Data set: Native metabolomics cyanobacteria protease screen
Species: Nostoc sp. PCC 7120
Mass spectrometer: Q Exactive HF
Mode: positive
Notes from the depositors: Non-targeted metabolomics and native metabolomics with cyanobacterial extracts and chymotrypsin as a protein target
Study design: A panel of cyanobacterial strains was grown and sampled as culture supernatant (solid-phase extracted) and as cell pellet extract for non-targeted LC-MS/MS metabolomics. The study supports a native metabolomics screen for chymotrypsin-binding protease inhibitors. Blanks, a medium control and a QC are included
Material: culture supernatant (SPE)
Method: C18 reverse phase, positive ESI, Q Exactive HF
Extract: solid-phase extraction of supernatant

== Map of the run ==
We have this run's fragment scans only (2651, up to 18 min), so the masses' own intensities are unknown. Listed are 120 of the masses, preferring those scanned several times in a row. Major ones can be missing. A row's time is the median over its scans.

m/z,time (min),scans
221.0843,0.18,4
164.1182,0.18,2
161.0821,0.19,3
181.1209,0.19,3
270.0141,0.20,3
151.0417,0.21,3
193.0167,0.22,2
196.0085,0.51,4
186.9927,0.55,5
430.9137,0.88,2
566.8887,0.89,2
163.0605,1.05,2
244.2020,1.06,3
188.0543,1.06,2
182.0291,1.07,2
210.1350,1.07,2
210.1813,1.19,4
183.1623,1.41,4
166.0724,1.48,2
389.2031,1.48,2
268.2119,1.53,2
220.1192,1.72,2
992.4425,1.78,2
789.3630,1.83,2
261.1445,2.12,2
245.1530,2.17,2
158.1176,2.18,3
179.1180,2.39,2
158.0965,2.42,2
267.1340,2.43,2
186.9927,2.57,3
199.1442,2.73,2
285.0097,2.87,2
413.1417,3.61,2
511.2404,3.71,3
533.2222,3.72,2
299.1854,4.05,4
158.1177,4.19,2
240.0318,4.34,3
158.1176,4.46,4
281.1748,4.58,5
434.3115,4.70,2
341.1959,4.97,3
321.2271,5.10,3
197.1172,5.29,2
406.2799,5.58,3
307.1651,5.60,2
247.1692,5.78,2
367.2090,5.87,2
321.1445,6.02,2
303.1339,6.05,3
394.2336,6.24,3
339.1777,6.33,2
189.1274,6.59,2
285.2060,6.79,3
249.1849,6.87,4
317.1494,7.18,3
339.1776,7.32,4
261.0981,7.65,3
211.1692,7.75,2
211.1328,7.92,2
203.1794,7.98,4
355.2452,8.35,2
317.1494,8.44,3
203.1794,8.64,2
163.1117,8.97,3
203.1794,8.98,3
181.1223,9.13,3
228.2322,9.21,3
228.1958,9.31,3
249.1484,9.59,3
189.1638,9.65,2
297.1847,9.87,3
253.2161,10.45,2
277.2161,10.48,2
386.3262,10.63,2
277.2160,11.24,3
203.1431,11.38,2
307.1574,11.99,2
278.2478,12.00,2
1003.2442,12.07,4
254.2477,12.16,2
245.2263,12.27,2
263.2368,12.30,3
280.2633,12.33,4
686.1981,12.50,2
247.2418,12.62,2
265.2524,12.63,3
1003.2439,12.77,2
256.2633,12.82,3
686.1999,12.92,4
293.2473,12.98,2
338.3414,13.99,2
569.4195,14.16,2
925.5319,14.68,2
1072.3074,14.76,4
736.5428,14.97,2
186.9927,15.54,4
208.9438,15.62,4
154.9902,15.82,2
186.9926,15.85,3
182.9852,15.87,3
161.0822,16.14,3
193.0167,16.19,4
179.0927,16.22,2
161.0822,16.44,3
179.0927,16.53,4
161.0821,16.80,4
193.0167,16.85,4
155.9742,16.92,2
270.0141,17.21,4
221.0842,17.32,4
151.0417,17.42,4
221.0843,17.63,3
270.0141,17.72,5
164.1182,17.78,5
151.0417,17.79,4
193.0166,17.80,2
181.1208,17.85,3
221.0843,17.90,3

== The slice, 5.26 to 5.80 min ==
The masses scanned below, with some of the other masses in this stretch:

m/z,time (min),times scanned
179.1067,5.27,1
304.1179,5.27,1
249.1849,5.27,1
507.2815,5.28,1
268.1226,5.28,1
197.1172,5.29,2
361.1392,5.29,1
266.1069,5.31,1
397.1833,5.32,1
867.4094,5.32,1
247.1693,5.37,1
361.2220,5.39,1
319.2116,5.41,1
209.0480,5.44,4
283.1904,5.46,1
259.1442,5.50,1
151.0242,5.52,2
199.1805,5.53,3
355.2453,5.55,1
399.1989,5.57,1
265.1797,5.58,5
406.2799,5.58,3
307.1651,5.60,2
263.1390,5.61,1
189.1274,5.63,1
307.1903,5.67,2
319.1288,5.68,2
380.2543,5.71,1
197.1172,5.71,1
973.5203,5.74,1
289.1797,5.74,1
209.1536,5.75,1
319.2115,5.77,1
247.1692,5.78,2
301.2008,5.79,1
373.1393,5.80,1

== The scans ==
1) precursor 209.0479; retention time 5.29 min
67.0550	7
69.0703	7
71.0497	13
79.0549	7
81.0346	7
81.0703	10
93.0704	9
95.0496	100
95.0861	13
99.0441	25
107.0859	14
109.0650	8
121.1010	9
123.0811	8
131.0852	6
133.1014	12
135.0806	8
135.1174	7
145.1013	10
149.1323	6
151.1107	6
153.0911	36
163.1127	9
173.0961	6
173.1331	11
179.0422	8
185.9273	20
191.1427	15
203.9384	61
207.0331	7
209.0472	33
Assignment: Likely inorganic or metal-containing ion. This scan alone may not settle the call. (p = 0.78)

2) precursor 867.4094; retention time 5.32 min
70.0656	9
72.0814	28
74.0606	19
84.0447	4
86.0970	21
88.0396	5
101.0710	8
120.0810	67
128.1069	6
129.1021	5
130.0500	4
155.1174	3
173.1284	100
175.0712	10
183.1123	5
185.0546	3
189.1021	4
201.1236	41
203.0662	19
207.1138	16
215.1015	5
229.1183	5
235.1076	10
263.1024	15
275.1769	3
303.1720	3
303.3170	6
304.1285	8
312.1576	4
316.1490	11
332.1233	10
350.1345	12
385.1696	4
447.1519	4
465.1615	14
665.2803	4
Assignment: By mass alone: 173.1284 C8H17N2O2+, 129.1021 C6H13N2O+, 128.1069 C7H14NO+, 120.0810 C8H10N+, 101.0710 C4H9N2O+, 88.0396 C3H6NO2+, 86.0970 C5H12N+, 74.0606 C3H8NO+, 72.0814 C4H10N+, 70.0656 C4H8N+. Commonly read as 120.0810 (phenylalanine immonium), 86.0970 (leucine or isoleucine immonium), though other structures fit. No confident formula. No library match.

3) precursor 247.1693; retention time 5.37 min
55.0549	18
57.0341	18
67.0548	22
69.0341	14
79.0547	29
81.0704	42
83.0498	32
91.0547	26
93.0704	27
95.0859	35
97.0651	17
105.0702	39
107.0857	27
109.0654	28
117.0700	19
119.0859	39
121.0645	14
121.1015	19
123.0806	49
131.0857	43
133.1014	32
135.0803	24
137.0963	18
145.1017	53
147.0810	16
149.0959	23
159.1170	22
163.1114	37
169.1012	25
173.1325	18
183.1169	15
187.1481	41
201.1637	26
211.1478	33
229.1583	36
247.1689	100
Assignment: Composition C16H23O2+; not identified further. (p = 1.00).
Assigned peaks: 55.0549: C4H7+; 57.0341: C3H5O+; 67.0548: C5H7+; 69.0341: C4H5O+; 79.0547: C6H7+; 81.0704: C6H9+; 83.0498: C5H7O+; 91.0547: C7H7+; 93.0704: C7H9+; 95.0859: C7H11+; 97.0651: C6H9O+; 105.0702: C8H9+; 107.0857: C8H11+; 109.0654: C7H9O+; 117.0700: C9H9+; 119.0859: C9H11+; 121.0645: C8H9O+; 121.1015: C9H13+; 123.0806: C8H11O+; 131.0857: C10H11+; 133.1014: C10H13+; 135.0803: C9H11O+; 137.0963: C9H13O+; 145.1017: C11H13+; 147.0810: C10H11O+; 149.0959: C10H13O+ loss of C6H10O; 159.1170: C12H15+ loss of C4H8O2; 163.1114: C11H15O+ loss of C5H8O; 169.1012: C13H13+; 173.1325: C13H17+ loss of C3H6O2; 183.1169: C14H15+; 187.1481: C14H19+ loss of C2H4O2; 201.1637: C15H21+ loss of CH2O2; 211.1478: C16H19+ loss of 2 H2O; 229.1583: C16H21O+ loss of H2O; 247.1689: precursor

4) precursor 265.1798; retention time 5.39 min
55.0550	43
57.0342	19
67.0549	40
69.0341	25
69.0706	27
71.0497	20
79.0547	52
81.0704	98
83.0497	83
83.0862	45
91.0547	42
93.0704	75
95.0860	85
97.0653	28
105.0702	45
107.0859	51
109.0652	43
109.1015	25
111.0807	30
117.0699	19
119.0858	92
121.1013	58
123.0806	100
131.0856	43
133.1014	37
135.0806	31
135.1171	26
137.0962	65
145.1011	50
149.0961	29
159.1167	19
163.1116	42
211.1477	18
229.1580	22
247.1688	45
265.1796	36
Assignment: Composition C16H25O3+; not identified further. (p = 1.00).
Assigned peaks: 55.0550: C4H7+; 57.0342: C3H5O+; 67.0549: C5H7+; 69.0341: C4H5O+; 69.0706: C5H9+; 71.0497: C4H7O+; 79.0547: C6H7+; 81.0704: C6H9+; 83.0497: C5H7O+; 83.0862: C6H11+; 91.0547: C7H7+; 93.0704: C7H9+; 95.0860: C7H11+; 97.0653: C6H9O+; 105.0702: C8H9+; 107.0859: C8H11+; 109.0652: C7H9O+; 109.1015: C8H13+; 111.0807: C7H11O+; 117.0699: C9H9+; 119.0858: C9H11+; 121.1013: C9H13+; 123.0806: C8H11O+; 131.0856: C10H11+; 133.1014: C10H13+; 135.0806: C9H11O+; 135.1171: C10H15+; 137.0962: C9H13O+; 145.1011: C11H13+; 149.0961: C10H13O+; 159.1167: C12H15+; 163.1116: C11H15O+; 211.1477: C16H19+ loss of 3 H2O; 265.1796: precursor

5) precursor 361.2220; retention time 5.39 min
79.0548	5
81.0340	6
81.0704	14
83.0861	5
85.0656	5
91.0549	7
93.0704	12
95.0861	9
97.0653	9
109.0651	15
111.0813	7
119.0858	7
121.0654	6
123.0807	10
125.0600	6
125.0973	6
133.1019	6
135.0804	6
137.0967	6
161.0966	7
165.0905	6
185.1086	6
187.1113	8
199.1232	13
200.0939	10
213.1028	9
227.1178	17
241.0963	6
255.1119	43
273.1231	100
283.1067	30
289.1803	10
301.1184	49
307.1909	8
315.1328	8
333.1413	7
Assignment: By mass alone: 137.0967 C9H13O+, 135.0804 C9H11O+, 133.1019 C10H13+, 125.0600 C7H9O2+, 123.0807 C8H11O+, 121.0654 C8H9O+, 119.0858 C9H11+, 109.0651 C7H9O+, 97.0653 C6H9O+, 95.0861 C7H11+, 93.0704 C7H9+, 83.0861 C6H11+, 81.0704 C6H9+, 81.0340 C5H5O+, 79.0548 C6H7+. No confident formula. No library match.

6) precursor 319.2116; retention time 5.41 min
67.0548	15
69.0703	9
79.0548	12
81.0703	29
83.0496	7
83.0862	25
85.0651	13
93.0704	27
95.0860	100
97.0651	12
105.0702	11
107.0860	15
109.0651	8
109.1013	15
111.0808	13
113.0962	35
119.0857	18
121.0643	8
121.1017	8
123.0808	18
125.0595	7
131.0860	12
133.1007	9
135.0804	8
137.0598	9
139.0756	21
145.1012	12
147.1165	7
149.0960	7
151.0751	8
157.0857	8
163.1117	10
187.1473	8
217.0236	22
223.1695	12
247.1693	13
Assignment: Ion C16H31O6+, likely [M+H]+ of C16H30O6; structure open. (p = 0.98).
Assigned peaks: 67.0548: C5H7+; 69.0703: C5H9+; 79.0548: C6H7+; 81.0703: C6H9+; 83.0496: C5H7O+; 83.0862: C6H11+; 85.0651: C5H9O+; 93.0704: C7H9+; 95.0860: C7H11+; 97.0651: C6H9O+; 105.0702: C8H9+; 107.0860: C8H11+; 109.0651: C7H9O+; 109.1013: C8H13+; 111.0808: C7H11O+; 113.0962: C7H13O+; 119.0857: C9H11+; 121.0643: C8H9O+; 121.1017: C9H13+; 123.0808: C8H11O+; 125.0595: C7H9O2+; 131.0860: C10H11+; 133.1007: C10H13+; 135.0804: C9H11O+; 137.0598: C8H9O2+; 139.0756: C8H11O2+; 145.1012: C11H13+; 147.1165: C11H15+; 149.0960: C10H13O+; 151.0751: C9H11O2+; 157.0857: C8H13O3+; 163.1117: C11H15O+; 223.1695: C14H23O2+; 247.1693: C16H23O2+

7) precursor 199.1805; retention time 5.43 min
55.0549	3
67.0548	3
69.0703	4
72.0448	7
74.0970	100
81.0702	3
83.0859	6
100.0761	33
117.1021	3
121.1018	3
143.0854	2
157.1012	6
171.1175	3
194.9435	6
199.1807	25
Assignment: Ion C11H23N2O+, likely [M+H]+ of C11H22N2O; structure open. (p = 0.95).
Structure candidates for C11H22N2O [M+H]+, most likely first: 3-cyclohexyl-1,1-diethylurea, CCN(CC)C(=O)NC1CCCCC1 20%; other 80%
Assigned peaks: 69.0703: C5H9+; 72.0448: C3H6NO+; 74.0970: C4H12N+; 83.0859: C6H11+; 100.0761: C5H10NO+ loss of C6H13N; 199.1807: precursor

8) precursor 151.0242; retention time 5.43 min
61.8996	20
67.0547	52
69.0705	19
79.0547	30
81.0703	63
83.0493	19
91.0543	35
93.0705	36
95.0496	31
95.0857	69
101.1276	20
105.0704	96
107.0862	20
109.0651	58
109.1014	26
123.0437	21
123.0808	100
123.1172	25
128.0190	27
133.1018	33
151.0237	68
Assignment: No confident formula. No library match.

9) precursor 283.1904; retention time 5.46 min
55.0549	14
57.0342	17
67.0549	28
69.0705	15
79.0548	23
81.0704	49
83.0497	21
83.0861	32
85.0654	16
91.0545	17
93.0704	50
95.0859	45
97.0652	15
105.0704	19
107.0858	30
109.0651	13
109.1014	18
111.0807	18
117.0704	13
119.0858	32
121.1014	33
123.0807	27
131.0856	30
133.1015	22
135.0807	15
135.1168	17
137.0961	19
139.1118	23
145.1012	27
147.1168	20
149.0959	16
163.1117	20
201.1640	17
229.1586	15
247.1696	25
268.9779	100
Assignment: Appears at about the same time as scan 6, and the two masses fit one molecule, C16H30O6, as [M+H]+ there and [M+H-2H2O]+ here. That would make the ion C16H27O4+.
Assigned peaks: 55.0549: C4H7+; 57.0342: C3H5O+; 67.0549: C5H7+; 69.0705: C5H9+; 79.0548: C6H7+; 81.0704: C6H9+; 83.0497: C5H7O+; 83.0861: C6H11+; 85.0654: C5H9O+; 91.0545: C7H7+; 93.0704: C7H9+; 95.0859: C7H11+; 97.0652: C6H9O+; 105.0704: C8H9+; 107.0858: C8H11+; 109.0651: C7H9O+; 109.1014: C8H13+; 111.0807: C7H11O+; 117.0704: C9H9+; 119.0858: C9H11+; 121.1014: C9H13+; 123.0807: C8H11O+; 131.0856: C10H11+; 133.1015: C10H13+; 135.0807: C9H11O+; 135.1168: C10H15+; 137.0961: C9H13O+; 139.1118: C9H15O+; 145.1012: C11H13+; 147.1168: C11H15+; 149.0959: C10H13O+; 163.1117: C11H15O+; 201.1640: C15H21+; 229.1586: C16H21O+ loss of 3 H2O; 247.1696: C16H23O2+ loss of 2 H2O

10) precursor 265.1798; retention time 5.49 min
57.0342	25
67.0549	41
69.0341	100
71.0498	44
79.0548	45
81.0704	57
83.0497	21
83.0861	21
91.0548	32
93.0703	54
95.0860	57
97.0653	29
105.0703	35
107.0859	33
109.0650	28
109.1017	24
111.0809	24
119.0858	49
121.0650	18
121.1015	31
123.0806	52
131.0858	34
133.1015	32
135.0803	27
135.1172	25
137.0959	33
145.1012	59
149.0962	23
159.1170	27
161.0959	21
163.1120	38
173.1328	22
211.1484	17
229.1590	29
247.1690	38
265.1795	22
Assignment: Composition C16H25O3+; not identified further. (p = 1.00).
Assigned peaks: 57.0342: C3H5O+; 67.0549: C5H7+; 69.0341: C4H5O+; 71.0498: C4H7O+; 79.0548: C6H7+; 81.0704: C6H9+; 83.0497: C5H7O+; 83.0861: C6H11+; 91.0548: C7H7+; 93.0703: C7H9+; 95.0860: C7H11+; 97.0653: C6H9O+; 105.0703: C8H9+; 107.0859: C8H11+; 109.0650: C7H9O+; 109.1017: C8H13+; 111.0809: C7H11O+; 119.0858: C9H11+; 121.0650: C8H9O+; 121.1015: C9H13+; 123.0806: C8H11O+; 131.0858: C10H11+; 133.1015: C10H13+; 135.0803: C9H11O+; 135.1172: C10H15+; 137.0959: C9H13O+; 145.1012: C11H13+; 149.0962: C10H13O+; 159.1170: C12H15+; 161.0959: C11H13O+; 163.1120: C11H15O+; 173.1328: C13H17+ loss of C3H8O3; 211.1484: C16H19+ loss of 3 H2O; 229.1590: C16H21O+ loss of 2 H2O; 247.1690: C16H23O2+ loss of H2O; 265.1795: precursor

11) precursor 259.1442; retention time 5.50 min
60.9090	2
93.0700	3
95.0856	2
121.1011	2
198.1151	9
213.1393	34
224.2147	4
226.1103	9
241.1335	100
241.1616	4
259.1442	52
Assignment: Ion C15H19N2O2+, likely [M+H]+ of C15H18N2O2; structure open. (p = 0.90).
Assigned peaks: 213.1393: C14H17N2+ loss of CH2O2; 241.1335: C15H17N2O+ loss of H2O; 259.1442: precursor

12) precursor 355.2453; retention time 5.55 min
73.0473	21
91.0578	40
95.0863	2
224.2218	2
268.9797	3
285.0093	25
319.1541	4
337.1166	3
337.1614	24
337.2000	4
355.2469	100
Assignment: Likely siloxane background ion. (p = 0.95)

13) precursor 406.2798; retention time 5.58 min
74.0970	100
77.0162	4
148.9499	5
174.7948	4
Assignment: Ion formula probably C20H40NO7+. (p = 0.53).
Assigned peaks: 74.0970: C4H12N+

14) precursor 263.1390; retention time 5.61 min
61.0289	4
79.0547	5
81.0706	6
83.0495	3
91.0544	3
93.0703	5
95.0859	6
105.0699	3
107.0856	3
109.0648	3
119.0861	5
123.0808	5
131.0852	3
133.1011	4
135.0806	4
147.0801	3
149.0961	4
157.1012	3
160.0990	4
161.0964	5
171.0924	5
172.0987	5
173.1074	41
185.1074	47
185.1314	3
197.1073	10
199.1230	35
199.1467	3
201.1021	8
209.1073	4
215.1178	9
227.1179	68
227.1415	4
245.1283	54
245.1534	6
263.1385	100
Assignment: Composition C14H19N2O3+; not identified further. (p = 1.00).
Assigned peaks: 61.0289: C2H5O2+; 79.0547: C6H7+; 81.0706: C6H9+; 83.0495: C5H7O+; 91.0544: C7H7+; 93.0703: C7H9+; 95.0859: C7H11+; 105.0699: C8H9+; 107.0856: C8H11+; 109.0648: C7H9O+; 119.0861: C9H11+; 123.0808: C8H11O+; 131.0852: C10H11+; 133.1011: C10H13+; 135.0806: C9H11O+; 149.0961: C10H13O+; 157.1012: C12H13+; 161.0964: C11H13O+; 171.0924: C11H11N2+ loss of C3H8O3; 173.1074: C11H13N2+ loss of C3H6O3; 185.1074: C12H13N2+ loss of C2H6O3; 197.1073: C13H13N2+; 199.1230: C13H15N2+ loss of CH2O2 + H2O; 201.1021: C12H13N2O+ loss of C2H6O2; 209.1073: C14H13N2+ loss of 3 H2O; 215.1178: C13H15N2O+ loss of CH4O2; 227.1179: C14H15N2O+ loss of 2 H2O; 245.1283: C14H17N2O2+ loss of H2O; 263.1385: precursor

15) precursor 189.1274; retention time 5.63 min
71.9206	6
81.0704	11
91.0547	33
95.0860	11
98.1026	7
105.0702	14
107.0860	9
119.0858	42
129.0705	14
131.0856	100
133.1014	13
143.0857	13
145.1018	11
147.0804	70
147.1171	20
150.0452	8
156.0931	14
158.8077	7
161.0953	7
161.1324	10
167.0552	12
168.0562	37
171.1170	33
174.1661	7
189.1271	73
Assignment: Composition C13H17O+; not identified further. (p = 1.00).
Assigned peaks: 81.0704: C6H9+; 91.0547: C7H7+ loss of C6H10O; 95.0860: C7H11+ loss of C6H6O; 105.0702: C8H9+ loss of C5H8O; 107.0860: C8H11+ loss of C5H6O; 119.0858: C9H11+ loss of C4H6O; 129.0705: C10H9+ loss of C3H8O; 131.0856: C10H11+ loss of C3H6O; 133.1014: C10H13+ loss of C3H4O; 143.0857: C11H11+ loss of C2H6O; 145.1018: C11H13+ loss of C2H4O; 147.0804: C10H11O+ loss of C3H6; 147.1171: C11H15+ loss of C2H2O; 156.0931: C12H12+•; 161.1324: C12H17+ loss of CO; 171.1170: C13H15+ loss of H2O; 189.1271: precursor

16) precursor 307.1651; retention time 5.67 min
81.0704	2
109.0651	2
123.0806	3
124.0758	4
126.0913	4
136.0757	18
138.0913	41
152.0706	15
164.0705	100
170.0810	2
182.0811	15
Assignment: Composition C16H23N2O4+; not identified further. (p = 0.99).
Assigned peaks: 136.0757: C8H10NO+; 138.0913: C8H12NO+; 152.0706: C8H10NO2+; 164.0705: C9H10NO2+; 182.0811: C9H12NO3+

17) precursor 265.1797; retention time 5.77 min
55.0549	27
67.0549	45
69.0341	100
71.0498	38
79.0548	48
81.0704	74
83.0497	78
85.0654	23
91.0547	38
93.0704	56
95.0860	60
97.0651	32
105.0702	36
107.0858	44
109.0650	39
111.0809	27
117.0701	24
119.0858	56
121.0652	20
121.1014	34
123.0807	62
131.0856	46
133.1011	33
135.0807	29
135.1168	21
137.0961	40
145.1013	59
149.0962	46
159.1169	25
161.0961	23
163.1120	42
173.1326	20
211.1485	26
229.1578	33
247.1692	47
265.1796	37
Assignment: Composition C16H25O3+; not identified further. (p = 1.00).
Assigned peaks: 55.0549: C4H7+; 67.0549: C5H7+; 69.0341: C4H5O+; 71.0498: C4H7O+; 79.0548: C6H7+; 81.0704: C6H9+; 83.0497: C5H7O+; 85.0654: C5H9O+; 91.0547: C7H7+; 93.0704: C7H9+; 95.0860: C7H11+; 97.0651: C6H9O+; 105.0702: C8H9+; 107.0858: C8H11+; 109.0650: C7H9O+; 111.0809: C7H11O+; 117.0701: C9H9+; 119.0858: C9H11+; 121.0652: C8H9O+; 121.1014: C9H13+; 123.0807: C8H11O+; 131.0856: C10H11+; 133.1011: C10H13+; 135.0807: C9H11O+; 135.1168: C10H15+; 137.0961: C9H13O+; 145.1013: C11H13+; 149.0962: C10H13O+; 159.1169: C12H15+; 161.0961: C11H13O+; 163.1120: C11H15O+; 173.1326: C13H17+ loss of C3H8O3; 211.1485: C16H19+ loss of 3 H2O; 247.1692: C16H23O2+ loss of H2O; 265.1796: precursor

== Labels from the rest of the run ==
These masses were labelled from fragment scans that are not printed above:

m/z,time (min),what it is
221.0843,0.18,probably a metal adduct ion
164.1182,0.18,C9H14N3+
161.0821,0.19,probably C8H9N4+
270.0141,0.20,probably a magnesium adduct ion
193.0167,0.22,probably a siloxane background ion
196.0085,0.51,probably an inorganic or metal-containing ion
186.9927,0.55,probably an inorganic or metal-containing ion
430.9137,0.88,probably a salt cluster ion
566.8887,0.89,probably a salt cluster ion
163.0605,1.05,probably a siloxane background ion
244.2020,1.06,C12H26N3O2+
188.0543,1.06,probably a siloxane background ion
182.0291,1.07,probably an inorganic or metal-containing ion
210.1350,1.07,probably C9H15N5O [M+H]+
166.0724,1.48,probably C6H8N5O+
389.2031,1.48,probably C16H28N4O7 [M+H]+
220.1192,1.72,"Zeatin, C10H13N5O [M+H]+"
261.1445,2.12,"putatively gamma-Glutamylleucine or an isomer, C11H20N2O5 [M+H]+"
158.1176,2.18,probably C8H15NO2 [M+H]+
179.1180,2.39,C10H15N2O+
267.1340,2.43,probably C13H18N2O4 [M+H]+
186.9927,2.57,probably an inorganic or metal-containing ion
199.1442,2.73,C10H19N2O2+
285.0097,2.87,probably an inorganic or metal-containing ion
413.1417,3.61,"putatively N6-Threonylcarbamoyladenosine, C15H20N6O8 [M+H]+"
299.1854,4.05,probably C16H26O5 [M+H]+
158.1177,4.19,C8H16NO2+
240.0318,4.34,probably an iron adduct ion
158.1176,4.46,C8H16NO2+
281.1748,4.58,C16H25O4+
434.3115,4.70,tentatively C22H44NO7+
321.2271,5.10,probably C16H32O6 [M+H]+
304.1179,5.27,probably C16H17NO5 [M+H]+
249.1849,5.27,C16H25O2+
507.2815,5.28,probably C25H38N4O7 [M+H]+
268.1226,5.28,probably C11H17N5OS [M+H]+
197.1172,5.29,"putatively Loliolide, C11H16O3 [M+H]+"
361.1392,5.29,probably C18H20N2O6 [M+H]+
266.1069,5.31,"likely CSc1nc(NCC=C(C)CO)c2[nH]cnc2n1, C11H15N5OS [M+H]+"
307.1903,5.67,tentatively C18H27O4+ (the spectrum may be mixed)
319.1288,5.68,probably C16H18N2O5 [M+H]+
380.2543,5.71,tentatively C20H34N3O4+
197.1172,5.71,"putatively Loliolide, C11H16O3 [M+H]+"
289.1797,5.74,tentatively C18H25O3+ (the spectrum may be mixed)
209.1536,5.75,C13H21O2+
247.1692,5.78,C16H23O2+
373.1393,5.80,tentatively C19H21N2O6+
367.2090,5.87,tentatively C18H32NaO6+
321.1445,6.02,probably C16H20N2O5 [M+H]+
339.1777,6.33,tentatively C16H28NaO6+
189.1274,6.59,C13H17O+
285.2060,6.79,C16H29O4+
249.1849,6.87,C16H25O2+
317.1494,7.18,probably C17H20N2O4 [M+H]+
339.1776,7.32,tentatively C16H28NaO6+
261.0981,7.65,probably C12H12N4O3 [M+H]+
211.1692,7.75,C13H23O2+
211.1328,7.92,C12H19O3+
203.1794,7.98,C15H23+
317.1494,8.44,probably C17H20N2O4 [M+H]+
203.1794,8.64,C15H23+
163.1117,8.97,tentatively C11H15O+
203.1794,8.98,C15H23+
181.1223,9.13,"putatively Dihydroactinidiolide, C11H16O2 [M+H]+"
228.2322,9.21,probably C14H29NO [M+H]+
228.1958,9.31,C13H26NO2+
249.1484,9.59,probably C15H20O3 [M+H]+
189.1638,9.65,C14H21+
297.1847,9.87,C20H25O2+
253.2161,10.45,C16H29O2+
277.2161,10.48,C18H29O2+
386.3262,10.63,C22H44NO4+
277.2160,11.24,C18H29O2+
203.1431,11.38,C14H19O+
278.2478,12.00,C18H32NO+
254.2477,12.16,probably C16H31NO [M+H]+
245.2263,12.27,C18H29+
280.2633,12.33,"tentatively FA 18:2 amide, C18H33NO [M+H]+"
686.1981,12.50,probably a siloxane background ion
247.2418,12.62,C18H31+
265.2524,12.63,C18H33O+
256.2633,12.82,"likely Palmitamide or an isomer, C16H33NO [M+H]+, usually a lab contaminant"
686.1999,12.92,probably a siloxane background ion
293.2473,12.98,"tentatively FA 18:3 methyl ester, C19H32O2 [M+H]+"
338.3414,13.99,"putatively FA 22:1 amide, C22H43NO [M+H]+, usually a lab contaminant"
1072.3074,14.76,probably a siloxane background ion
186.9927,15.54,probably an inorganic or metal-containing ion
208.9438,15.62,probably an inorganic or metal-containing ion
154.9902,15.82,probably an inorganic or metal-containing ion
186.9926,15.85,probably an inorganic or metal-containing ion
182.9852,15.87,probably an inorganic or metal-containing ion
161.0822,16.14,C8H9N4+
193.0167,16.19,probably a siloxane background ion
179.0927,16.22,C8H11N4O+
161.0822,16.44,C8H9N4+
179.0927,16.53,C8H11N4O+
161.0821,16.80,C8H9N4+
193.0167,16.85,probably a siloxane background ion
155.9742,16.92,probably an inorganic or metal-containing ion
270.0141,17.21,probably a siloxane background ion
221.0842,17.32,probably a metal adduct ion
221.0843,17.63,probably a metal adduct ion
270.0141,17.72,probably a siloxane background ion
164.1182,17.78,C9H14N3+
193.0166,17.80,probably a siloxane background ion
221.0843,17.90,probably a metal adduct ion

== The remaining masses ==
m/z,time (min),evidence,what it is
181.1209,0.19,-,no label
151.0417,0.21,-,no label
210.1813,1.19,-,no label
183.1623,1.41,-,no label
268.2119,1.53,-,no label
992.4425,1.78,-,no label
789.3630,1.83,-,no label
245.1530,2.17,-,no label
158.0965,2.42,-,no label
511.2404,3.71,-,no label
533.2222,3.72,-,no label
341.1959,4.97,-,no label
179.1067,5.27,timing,probably [M+H-H2O]+ of the molecule that gives 197.1172 (putatively Loliolide)
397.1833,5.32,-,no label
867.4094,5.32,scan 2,no label
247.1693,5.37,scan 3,C16H23O2+
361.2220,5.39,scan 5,no label
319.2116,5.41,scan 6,probably C16H30O6 [M+H]+
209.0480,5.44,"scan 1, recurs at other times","probably an inorganic or metal-containing ion (perhaps background, or a peak's tail)"
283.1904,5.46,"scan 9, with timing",probably [M+H-2H2O]+ of the molecule that gives 319.2116 (C16H30O6)
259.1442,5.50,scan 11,probably C15H18N2O2 [M+H]+
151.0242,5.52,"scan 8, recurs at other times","no label (perhaps background, or a peak's tail)"
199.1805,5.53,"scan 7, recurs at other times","probably C11H22N2O [M+H]+ (perhaps background, or a peak's tail)"
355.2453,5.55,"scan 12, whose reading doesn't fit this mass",no label
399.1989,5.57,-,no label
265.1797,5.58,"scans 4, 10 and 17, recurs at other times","C16H25O3+ (perhaps background, or a peak's tail)"
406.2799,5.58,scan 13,tentatively C20H40NO7+
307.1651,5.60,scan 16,C16H23N2O4+
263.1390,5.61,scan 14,C14H19N2O3+
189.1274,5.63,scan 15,C13H17O+
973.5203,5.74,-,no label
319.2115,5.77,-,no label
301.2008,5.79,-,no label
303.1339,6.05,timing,probably [M+H-H2O]+ of the molecule that gives 321.1445 (C16H20N2O5)
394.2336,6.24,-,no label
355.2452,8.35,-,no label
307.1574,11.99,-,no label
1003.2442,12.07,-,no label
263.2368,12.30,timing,probably [M+H-NH3]+ of the molecule that gives 280.2633 (tentatively FA 18:2 amide)
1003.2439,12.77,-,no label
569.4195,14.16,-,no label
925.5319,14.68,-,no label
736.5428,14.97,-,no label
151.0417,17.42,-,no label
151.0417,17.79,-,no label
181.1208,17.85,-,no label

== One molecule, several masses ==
- At 5.29 min, 2 masses probably come from one molecule, putatively Loliolide (C11H16O3): 197.1172 [M+H]+ and 179.1067 [M+H-H2O]+.
- At 5.41 min, 2 masses probably come from one molecule, C16H30O6: 319.2116 [M+H]+ and 283.1904 [M+H-2H2O]+.
- At 6.02 min, 2 masses probably come from one molecule, C16H20N2O5: 321.1445 [M+H]+ and 303.1339 [M+H-H2O]+.
- At 12.33 min, 2 masses probably come from one molecule, tentatively FA 18:2 amide (C18H33NO): 280.2633 [M+H]+ and 263.2368 [M+H-NH3]+.